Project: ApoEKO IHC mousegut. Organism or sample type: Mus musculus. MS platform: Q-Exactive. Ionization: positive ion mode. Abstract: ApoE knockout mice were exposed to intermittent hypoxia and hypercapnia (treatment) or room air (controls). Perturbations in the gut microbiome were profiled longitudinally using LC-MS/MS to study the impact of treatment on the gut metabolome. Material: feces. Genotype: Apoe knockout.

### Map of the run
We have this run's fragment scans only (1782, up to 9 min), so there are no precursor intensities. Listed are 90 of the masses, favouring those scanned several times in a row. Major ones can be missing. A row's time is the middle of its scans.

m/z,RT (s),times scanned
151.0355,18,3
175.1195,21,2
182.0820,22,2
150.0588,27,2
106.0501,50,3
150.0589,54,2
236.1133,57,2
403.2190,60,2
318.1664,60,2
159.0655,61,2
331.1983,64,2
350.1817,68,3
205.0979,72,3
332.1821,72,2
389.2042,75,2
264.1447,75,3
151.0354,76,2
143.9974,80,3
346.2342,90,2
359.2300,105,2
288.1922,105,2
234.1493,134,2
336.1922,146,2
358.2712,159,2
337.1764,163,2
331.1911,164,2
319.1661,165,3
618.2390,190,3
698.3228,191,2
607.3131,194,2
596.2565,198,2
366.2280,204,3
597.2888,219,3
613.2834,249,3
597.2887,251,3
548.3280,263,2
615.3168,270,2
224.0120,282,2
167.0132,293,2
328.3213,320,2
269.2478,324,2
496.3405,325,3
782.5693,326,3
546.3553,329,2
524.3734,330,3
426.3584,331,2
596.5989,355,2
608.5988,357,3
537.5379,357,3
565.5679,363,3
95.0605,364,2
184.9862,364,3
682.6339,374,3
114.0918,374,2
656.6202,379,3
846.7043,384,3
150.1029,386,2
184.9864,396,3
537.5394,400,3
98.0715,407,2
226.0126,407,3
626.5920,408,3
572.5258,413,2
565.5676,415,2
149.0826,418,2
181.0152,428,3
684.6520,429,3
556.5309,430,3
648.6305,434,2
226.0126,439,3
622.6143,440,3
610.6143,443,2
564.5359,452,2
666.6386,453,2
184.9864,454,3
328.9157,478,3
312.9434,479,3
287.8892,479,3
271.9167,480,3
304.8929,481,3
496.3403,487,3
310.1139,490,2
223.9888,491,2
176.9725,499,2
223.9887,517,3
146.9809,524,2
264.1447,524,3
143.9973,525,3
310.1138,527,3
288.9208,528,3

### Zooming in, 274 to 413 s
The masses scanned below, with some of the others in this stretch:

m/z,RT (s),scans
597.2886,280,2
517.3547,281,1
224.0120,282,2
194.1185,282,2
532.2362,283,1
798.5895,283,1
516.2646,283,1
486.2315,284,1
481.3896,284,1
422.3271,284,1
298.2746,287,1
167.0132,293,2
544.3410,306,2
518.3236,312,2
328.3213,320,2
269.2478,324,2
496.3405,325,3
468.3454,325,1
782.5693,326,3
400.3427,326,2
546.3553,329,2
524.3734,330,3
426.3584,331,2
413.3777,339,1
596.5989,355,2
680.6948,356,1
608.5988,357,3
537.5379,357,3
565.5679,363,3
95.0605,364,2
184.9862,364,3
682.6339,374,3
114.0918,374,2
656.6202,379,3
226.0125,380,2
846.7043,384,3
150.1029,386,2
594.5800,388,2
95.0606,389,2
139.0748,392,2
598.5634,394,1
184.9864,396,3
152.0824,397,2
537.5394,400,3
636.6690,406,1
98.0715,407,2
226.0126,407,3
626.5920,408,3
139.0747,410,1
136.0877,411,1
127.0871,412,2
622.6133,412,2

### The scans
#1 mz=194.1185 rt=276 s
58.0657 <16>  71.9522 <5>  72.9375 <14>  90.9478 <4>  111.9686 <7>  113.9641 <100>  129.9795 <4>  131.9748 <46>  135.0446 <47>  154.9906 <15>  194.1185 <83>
Best ion formula, uncertain: C11H16NO2+. This scan alone may not settle the call. Some main peaks are unassigned, so the spectrum may be mixed.

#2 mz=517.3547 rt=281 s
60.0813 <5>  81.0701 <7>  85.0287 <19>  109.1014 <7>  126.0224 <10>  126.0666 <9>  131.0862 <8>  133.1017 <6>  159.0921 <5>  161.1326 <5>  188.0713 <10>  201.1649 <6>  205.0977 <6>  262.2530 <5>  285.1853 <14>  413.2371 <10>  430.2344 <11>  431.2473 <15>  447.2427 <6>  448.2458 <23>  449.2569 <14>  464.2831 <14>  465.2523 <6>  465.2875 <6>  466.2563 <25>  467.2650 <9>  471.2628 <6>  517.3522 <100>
Small ions: 161.1326 C12H17+, 159.0921 C10H11N2+, 133.1017 C10H13+, 131.0862 C10H11+, 126.0666 C5H8N3O+, 109.1014 C8H13+, 85.0287 C4H5O2+, 81.0701 C6H9+, 60.0813 C3H10N+. Possible markers: 159.0921 (tryptophan immonium), 85.0287 (the acylcarnitine marker).

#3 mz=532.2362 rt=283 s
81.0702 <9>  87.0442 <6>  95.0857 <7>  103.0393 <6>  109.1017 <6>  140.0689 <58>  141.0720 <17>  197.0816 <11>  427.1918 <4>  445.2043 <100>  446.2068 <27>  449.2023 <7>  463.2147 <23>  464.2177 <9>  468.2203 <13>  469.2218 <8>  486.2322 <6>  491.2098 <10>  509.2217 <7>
Mass differences fit CH2O2 + H2O to 468.2203. Small ions: 109.1017 C8H13+, 103.0393 C4H7O3+, 95.0857 C7H11+, 87.0442 C4H7O2+, 81.0702 C6H9+.

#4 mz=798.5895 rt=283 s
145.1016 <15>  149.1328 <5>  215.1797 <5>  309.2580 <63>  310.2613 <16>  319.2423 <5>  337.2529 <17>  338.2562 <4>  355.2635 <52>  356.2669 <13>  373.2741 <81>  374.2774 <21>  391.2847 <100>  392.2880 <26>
Likely 12-Ketolithocholic acid, CC(CCC(=O)O)C1CCC2C3CCC4CC(O)CCC4(C)C3CC(=O)C12C or a close isomer (C24H38O4, [2M+NH4]+). Estimated probability 0.78. Likely class: Steroids and steroid derivatives. Another ion of the same compound would help confirm this.
Peak formulas, by exact mass:
- 145.1016: C11H13+
- 149.1328: C11H17+
- 215.1797: C16H23+
- 309.2580: C23H33+
- 319.2423: C24H31+
- 337.2529: C24H33O+
- 355.2635: C24H35O2+
- 373.2741: C24H37O3+
- 391.2847: C24H39O4+

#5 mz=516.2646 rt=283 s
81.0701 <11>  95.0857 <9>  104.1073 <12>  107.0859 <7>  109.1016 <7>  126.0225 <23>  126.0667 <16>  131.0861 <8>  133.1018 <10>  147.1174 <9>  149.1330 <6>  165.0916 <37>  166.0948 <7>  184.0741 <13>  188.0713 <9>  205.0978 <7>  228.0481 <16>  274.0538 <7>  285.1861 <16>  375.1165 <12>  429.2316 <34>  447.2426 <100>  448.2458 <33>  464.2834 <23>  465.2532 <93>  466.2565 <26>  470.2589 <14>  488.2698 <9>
Mass differences fit CH2O2 to 470.2589. Ranked ion formulas (unconfirmed): C25H42NO8S+, score 0.52. Assuming C25H42NO8S+: peaks explained: 488.2698 C24H42NO7S+, 470.2589 C24H40NO6S+, 447.2426 C22H39O7S+, 429.2316 C22H37O6S+, 285.1861 C19H25O2+, 274.0538 C14H12NO3S+, 228.0481 C13H10NOS+, 188.0713 C11H10NO2+, 165.0916 C10H13O2+, 149.1330 C11H17+, 147.1174 C11H15+, 133.1018 C10H13+, 131.0861 C10H11+, 126.0225 C2H8NO3S+, 109.1016 C8H13+, 107.0859 C8H11+, 104.1073 C5H14NO+, 95.0857 C7H11+, 81.0701 C6H9+.

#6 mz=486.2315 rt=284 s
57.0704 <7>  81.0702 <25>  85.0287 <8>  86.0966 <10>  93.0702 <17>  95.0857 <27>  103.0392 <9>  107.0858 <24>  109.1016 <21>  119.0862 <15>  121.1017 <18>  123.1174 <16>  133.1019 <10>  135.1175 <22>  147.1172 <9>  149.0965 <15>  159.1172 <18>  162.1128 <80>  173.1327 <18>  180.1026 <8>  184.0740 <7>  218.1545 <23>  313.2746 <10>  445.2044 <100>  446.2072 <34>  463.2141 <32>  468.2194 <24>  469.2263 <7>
Small ions: 173.1327 C13H17+, 162.1128 C7H16NO3+, 159.1172 C12H15+, 149.0965 C10H13O+, 147.1172 C11H15+, 135.1175 C10H15+, 133.1019 C10H13+, 123.1174 C9H15+, 121.1017 C9H13+, 119.0862 C9H11+, 109.1016 C8H13+, 107.0858 C8H11+, 103.0392 C4H7O3+, 95.0857 C7H11+, 93.0702 C7H9+, 86.0966 C5H12N+, 85.0287 C4H5O2+, 81.0702 C6H9+, 57.0704 C4H9+.

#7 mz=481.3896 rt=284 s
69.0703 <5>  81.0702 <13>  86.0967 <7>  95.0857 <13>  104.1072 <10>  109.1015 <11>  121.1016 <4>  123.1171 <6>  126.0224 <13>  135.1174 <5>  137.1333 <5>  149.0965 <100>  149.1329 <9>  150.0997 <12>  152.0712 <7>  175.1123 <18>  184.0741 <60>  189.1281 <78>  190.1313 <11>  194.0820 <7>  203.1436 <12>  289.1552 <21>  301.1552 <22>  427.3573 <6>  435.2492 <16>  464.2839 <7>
Small ions: 152.0712 C8H10NO2+, 149.1329 C11H17+, 149.0965 C10H13O+, 137.1333 C10H17+, 123.1171 C9H15+, 109.1015 C8H13+, 104.1072 C5H14NO+, 95.0857 C7H11+, 86.0967 C5H12N+, 81.0702 C6H9+, 69.0703 C5H9+.

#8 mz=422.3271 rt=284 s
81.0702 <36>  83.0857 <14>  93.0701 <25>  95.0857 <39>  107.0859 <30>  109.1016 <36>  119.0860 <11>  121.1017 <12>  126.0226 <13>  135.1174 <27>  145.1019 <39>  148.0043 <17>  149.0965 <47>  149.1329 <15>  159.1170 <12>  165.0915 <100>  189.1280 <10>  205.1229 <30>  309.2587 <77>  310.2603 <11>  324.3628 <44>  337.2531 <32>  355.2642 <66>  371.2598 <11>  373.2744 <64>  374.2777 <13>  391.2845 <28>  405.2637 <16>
Ion C25H44NO4+, likely [M+NH4]+ of C25H40O4; structure open. Estimated probability 0.88. Likely class: Steroids and steroid derivatives.
Peak formulas, by exact mass:
- 81.0702: C6H9+
- 83.0857: C6H11+
- 93.0701: C7H9+
- 95.0857: C7H11+
- 107.0859: C8H11+
- 109.1016: C8H13+
- 119.0860: C9H11+
- 121.1017: C9H13+
- 135.1174: C10H15+
- 145.1019: C11H13+
- 149.0965: C10H13O+
- 149.1329: C11H17+
- 159.1170: C12H15+
- 165.0915: C10H13O2+
- 189.1280: C13H17O+
- 205.1229: C13H17O2+
- 309.2587: C23H33+
- 337.2531: C24H33O+
- 355.2642: C24H35O2+
- 373.2744: C24H37O3+
- 391.2845: C24H39O4+ loss of CH5N

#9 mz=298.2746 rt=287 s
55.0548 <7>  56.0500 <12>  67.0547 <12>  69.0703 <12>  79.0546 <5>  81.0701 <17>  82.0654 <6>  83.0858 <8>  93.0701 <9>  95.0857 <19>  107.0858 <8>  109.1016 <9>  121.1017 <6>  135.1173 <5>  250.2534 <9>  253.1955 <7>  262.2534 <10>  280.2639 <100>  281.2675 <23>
A weak lead: SPB 18:2;O2, C18H35NO2, [M+H]+. This scan alone may not settle the call. Estimated probability 0.56.
Peak formulas, by exact mass:
- 55.0548: C4H7+
- 56.0500: C3H6N+
- 67.0547: C5H7+
- 69.0703: C5H9+
- 79.0546: C6H7+
- 81.0701: C6H9+
- 82.0654: C5H8N+
- 83.0858: C6H11+
- 93.0701: C7H9+
- 95.0857: C7H11+
- 107.0858: C8H11+
- 109.1016: C8H13+
- 121.1017: C9H13+
- 135.1173: C10H15+
- 250.2534: C17H32N+ loss of CH4O2
- 262.2534: C18H32N+ loss of 2 H2O
- 280.2639: C18H34NO+ loss of H2O

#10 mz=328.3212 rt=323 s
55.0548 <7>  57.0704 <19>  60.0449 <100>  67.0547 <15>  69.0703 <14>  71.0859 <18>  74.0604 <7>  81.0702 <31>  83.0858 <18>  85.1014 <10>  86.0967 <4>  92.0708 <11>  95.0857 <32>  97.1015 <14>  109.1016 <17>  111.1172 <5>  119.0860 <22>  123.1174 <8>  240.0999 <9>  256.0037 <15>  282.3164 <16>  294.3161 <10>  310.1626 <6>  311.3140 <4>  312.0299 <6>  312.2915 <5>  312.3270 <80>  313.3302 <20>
Best ion formula, uncertain: C20H42NO2+. Estimated probability 0.54.
Peak formulas, by exact mass:
- 55.0548: C4H7+
- 57.0704: C4H9+
- 60.0449: C2H6NO+
- 67.0547: C5H7+
- 69.0703: C5H9+
- 71.0859: C5H11+
- 74.0604: C3H8NO+
- 81.0702: C6H9+
- 83.0858: C6H11+
- 85.1014: C6H13+
- 86.0967: C5H12N+
- 92.0708: C3H10NO2+
- 95.0857: C7H11+
- 97.1015: C7H13+
- 109.1016: C8H13+
- 111.1172: C8H15+
- 119.0860: C9H11+
- 123.1174: C9H15+
- 282.3164: C19H40N+ loss of CH2O2
- 312.2915: C19H38NO2+ loss of CH4

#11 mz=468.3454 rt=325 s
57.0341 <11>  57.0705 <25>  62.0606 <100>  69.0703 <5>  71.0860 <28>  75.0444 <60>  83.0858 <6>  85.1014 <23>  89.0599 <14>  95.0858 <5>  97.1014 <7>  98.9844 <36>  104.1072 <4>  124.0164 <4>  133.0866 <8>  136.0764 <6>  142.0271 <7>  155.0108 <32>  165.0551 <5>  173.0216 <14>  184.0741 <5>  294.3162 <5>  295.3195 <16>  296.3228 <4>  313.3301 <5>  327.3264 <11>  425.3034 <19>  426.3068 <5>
Probably LPE O-18:0, C23H50NO6P, as [M+H]+. Estimated probability 0.70.
Peak formulas, by exact mass:
- 57.0341: C3H5O+
- 57.0705: C4H9+
- 62.0606: C2H8NO+
- 69.0703: C5H9+
- 71.0860: C5H11+
- 75.0444: C3H7O2+
- 83.0858: C6H11+
- 85.1014: C6H13+
- 95.0858: C7H11+
- 97.1014: C7H13+
- 98.9844: H4O4P+
- 104.1072: C5H14NO+
- 124.0164: C2H7NO3P+
- 136.0764: C8H10NO+
- 142.0271: C2H9NO4P+
- 155.0108: C3H8O5P+
- 165.0551: C9H9O3+
- 173.0216: C3H10O6P+
- 184.0741: C5H15NO4P+
- 294.3162: C20H40N+
- 327.3264: C21H43O2+
- 425.3034: C21H46O6P+ loss of C2H5N

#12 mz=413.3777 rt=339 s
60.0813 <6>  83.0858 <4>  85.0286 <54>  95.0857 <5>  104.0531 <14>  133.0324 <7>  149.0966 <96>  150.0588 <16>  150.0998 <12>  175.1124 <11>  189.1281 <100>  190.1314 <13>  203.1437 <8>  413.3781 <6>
Best ion formula, uncertain: C29H49O+. Estimated probability 0.58.
Peak formulas, by exact mass:
- 83.0858: C6H11+
- 95.0857: C7H11+
- 149.0966: C10H13O+
- 175.1124: C12H15O+
- 189.1281: C13H17O+
- 203.1437: C14H19O+
- 413.3781: precursor

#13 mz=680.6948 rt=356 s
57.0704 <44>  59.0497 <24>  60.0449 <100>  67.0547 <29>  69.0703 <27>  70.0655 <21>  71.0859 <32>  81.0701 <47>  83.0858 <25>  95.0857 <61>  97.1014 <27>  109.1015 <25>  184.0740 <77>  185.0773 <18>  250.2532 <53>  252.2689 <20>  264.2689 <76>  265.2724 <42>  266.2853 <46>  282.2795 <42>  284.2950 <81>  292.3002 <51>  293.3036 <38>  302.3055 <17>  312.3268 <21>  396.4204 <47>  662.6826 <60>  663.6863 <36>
Small ions: 109.1015 C8H13+, 97.1014 C7H13+, 95.0857 C7H11+, 83.0858 C6H11+, 81.0701 C6H9+, 71.0859 C5H11+, 70.0655 C4H8N+, 69.0703 C5H9+, 67.0547 C5H7+, 60.0449 C2H6NO+, 59.0497 C3H7O+, 57.0704 C4H9+. Possible markers: 70.0655 (proline immonium).

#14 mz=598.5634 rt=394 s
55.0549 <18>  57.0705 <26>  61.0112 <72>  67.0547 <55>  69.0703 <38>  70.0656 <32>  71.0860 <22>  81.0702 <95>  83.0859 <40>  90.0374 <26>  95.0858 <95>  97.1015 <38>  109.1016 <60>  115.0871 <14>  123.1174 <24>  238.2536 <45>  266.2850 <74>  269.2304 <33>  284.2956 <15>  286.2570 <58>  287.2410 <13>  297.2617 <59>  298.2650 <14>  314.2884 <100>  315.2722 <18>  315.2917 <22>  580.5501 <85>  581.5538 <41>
Best ion formula, uncertain: C37H76NO2S+. Estimated probability 0.62.
Peak formulas, by exact mass:
- 55.0549: C4H7+
- 57.0705: C4H9+
- 61.0112: C2H5S+
- 67.0547: C5H7+
- 69.0703: C5H9+
- 70.0656: C4H8N+
- 71.0860: C5H11+
- 81.0702: C6H9+
- 83.0859: C6H11+
- 90.0374: C3H8NS+
- 95.0858: C7H11+
- 97.1015: C7H13+
- 109.1016: C8H13+
- 123.1174: C9H15+
- 238.2536: C16H32N+
- 266.2850: C18H36N+
- 269.2304: C17H33S+
- 284.2956: C18H38NO+
- 286.2570: C17H36NS+
- 287.2410: C17H35OS+
- 297.2617: C19H37S+
- 314.2884: C19H40NS+
- 315.2722: C19H39OS+
- 580.5501: C37H74NOS+ loss of H2O

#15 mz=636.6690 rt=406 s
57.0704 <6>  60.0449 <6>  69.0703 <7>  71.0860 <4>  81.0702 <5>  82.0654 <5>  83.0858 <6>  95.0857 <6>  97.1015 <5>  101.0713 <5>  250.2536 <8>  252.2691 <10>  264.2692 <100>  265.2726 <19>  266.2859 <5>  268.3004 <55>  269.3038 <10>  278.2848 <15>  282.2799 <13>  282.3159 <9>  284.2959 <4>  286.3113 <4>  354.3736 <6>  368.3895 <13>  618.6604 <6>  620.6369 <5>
Best ion formula, uncertain: C42H86NO2+. This scan alone may not settle the call. Estimated probability 0.63.
Peak formulas, by exact mass:
- 57.0704: C4H9+
- 60.0449: C2H6NO+
- 69.0703: C5H9+
- 71.0860: C5H11+
- 81.0702: C6H9+
- 82.0654: C5H8N+
- 83.0858: C6H11+
- 95.0857: C7H11+
- 97.1015: C7H13+
- 250.2536: C17H32N+
- 252.2691: C17H34N+
- 264.2692: C18H34N+
- 266.2859: C18H36N+
- 268.3004: C18H38N+
- 278.2848: C19H36N+
- 282.2799: C18H36NO+
- 282.3159: C19H40N+
- 284.2959: C18H38NO+
- 286.3113: C18H40NO+
- 354.3736: C23H48NO+
- 368.3895: C24H50NO+
- 620.6369: C41H82NO2+ loss of CH4

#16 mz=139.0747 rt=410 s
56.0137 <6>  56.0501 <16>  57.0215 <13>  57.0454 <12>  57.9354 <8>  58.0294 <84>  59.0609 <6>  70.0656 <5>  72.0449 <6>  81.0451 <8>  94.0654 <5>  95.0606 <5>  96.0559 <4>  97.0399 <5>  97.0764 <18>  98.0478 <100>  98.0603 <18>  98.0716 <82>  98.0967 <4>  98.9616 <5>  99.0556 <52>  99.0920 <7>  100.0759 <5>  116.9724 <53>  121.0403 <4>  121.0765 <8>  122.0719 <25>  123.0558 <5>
Small ions: 122.0719 C6H8N3+, 99.0556 C4H7N2O+, 98.0716 C4H8N3+, 98.0603 C5H8NO+, 97.0764 C5H9N2+, 97.0399 C4H5N2O+, 81.0451 C4H5N2+, 72.0449 C3H6NO+, 70.0656 C4H8N+, 59.0609 C2H7N2+.

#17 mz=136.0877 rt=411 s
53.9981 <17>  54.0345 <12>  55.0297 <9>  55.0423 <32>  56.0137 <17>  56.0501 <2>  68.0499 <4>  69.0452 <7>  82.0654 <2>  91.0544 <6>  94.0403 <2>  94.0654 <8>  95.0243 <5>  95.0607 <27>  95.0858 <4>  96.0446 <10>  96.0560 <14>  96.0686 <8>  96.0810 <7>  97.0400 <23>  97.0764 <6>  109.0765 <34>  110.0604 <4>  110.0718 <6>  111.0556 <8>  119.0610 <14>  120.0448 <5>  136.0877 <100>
Best ion formula, uncertain: C7H10N3+. Estimated probability 0.90.
Peak formulas, by exact mass:
- 54.0345: C3H4N+ loss of C4H6N2
- 55.0297: C2H3N2+ loss of C5H7N
- 56.0501: C3H6N+ loss of C4H4N2
- 68.0499: C4H6N+ loss of C3H4N2
- 69.0452: C3H5N2+ loss of C4H5N
- 82.0654: C5H8N+ loss of C2H2N2
- 94.0403: C4H4N3+ loss of C3H6
- 94.0654: C6H8N+ loss of CH2N2
- 95.0607: C5H7N2+ loss of C2H3N
- 96.0560: C4H6N3+ loss of C3H4
- 96.0810: C6H10N+ loss of CN2
- 97.0764: C5H9N2+ loss of C2HN
- 109.0765: C6H9N2+ loss of HCN
- 110.0718: C5H8N3+ loss of C2H2
- 119.0610: C7H7N2+ loss of NH3
- 136.0877: precursor

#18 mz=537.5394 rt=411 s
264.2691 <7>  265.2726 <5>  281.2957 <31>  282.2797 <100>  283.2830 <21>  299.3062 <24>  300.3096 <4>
Likely N-[2-(hexadecanoylamino)ethyl]hexadecanamide, CCCCCCCCCCCCCCCC(=O)NCCNC(=O)CCCCCCCCCCCCCCC or a close isomer (C34H68N2O2, [M+H]+). Estimated probability 0.72.
Peak formulas, by exact mass:
- 264.2691: C18H34N+
- 281.2957: C18H37N2+
- 282.2797: C18H36NO+
- 299.3062: C18H39N2O+

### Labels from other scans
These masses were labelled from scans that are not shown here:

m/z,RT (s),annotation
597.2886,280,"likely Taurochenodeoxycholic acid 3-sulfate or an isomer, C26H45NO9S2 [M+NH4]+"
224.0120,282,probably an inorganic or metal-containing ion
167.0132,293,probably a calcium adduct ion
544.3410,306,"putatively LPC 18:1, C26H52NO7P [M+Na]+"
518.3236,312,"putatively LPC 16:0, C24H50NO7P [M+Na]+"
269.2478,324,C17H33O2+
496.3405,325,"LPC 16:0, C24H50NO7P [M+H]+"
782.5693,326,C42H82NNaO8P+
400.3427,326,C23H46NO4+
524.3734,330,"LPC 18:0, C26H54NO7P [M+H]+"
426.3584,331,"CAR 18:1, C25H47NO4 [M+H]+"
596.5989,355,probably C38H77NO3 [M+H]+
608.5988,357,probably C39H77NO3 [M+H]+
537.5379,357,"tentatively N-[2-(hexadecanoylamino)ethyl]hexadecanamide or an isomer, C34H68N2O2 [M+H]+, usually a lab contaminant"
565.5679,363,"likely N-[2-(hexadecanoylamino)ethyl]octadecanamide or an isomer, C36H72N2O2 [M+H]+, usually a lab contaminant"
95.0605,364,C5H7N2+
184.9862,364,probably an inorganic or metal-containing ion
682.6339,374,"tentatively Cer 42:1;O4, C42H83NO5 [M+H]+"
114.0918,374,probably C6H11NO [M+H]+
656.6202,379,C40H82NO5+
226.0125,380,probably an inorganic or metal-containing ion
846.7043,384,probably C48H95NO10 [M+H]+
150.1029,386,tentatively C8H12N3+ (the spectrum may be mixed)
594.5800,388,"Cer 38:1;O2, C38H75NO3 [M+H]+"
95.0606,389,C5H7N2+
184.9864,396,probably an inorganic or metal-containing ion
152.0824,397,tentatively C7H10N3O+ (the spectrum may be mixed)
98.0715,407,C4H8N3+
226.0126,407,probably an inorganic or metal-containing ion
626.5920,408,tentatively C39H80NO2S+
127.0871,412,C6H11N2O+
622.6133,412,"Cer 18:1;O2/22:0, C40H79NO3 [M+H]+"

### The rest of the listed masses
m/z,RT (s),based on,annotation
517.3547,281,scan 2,no label
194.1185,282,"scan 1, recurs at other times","tentatively C11H16NO2+ (the spectrum may be mixed) (perhaps background, or a peak's tail)"
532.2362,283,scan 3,no label
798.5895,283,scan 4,"likely 12-Ketolithocholic acid or an isomer, C24H38O4 [2M+NH4]+"
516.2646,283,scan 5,no label
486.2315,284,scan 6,no label
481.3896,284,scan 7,no label
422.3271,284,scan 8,probably C25H40O4 [M+NH4]+
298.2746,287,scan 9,"tentatively SPB 18:2;O2, C18H35NO2 [M+H]+"
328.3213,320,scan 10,tentatively C20H42NO2+
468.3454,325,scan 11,"likely LPE O-18:0, C23H50NO6P [M+H]+"
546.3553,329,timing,probably [M+Na]+ of the molecule that gives 524.3734 (LPC 18:0)
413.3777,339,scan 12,tentatively C29H49O+
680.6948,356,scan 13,no label
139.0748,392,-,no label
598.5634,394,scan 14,tentatively C37H76NO2S+
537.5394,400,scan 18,"likely N-[2-(hexadecanoylamino)ethyl]hexadecanamide or an isomer, C34H68N2O2 [M+H]+, usually a lab contaminant"
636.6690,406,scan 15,tentatively C42H86NO2+
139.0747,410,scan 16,no label
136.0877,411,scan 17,tentatively C7H10N3+

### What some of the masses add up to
- At 330 s, 2 masses probably come from one molecule, LPC 18:0 (C26H54NO7P): 524.3734 [M+H]+ and 546.3553 [M+Na]+.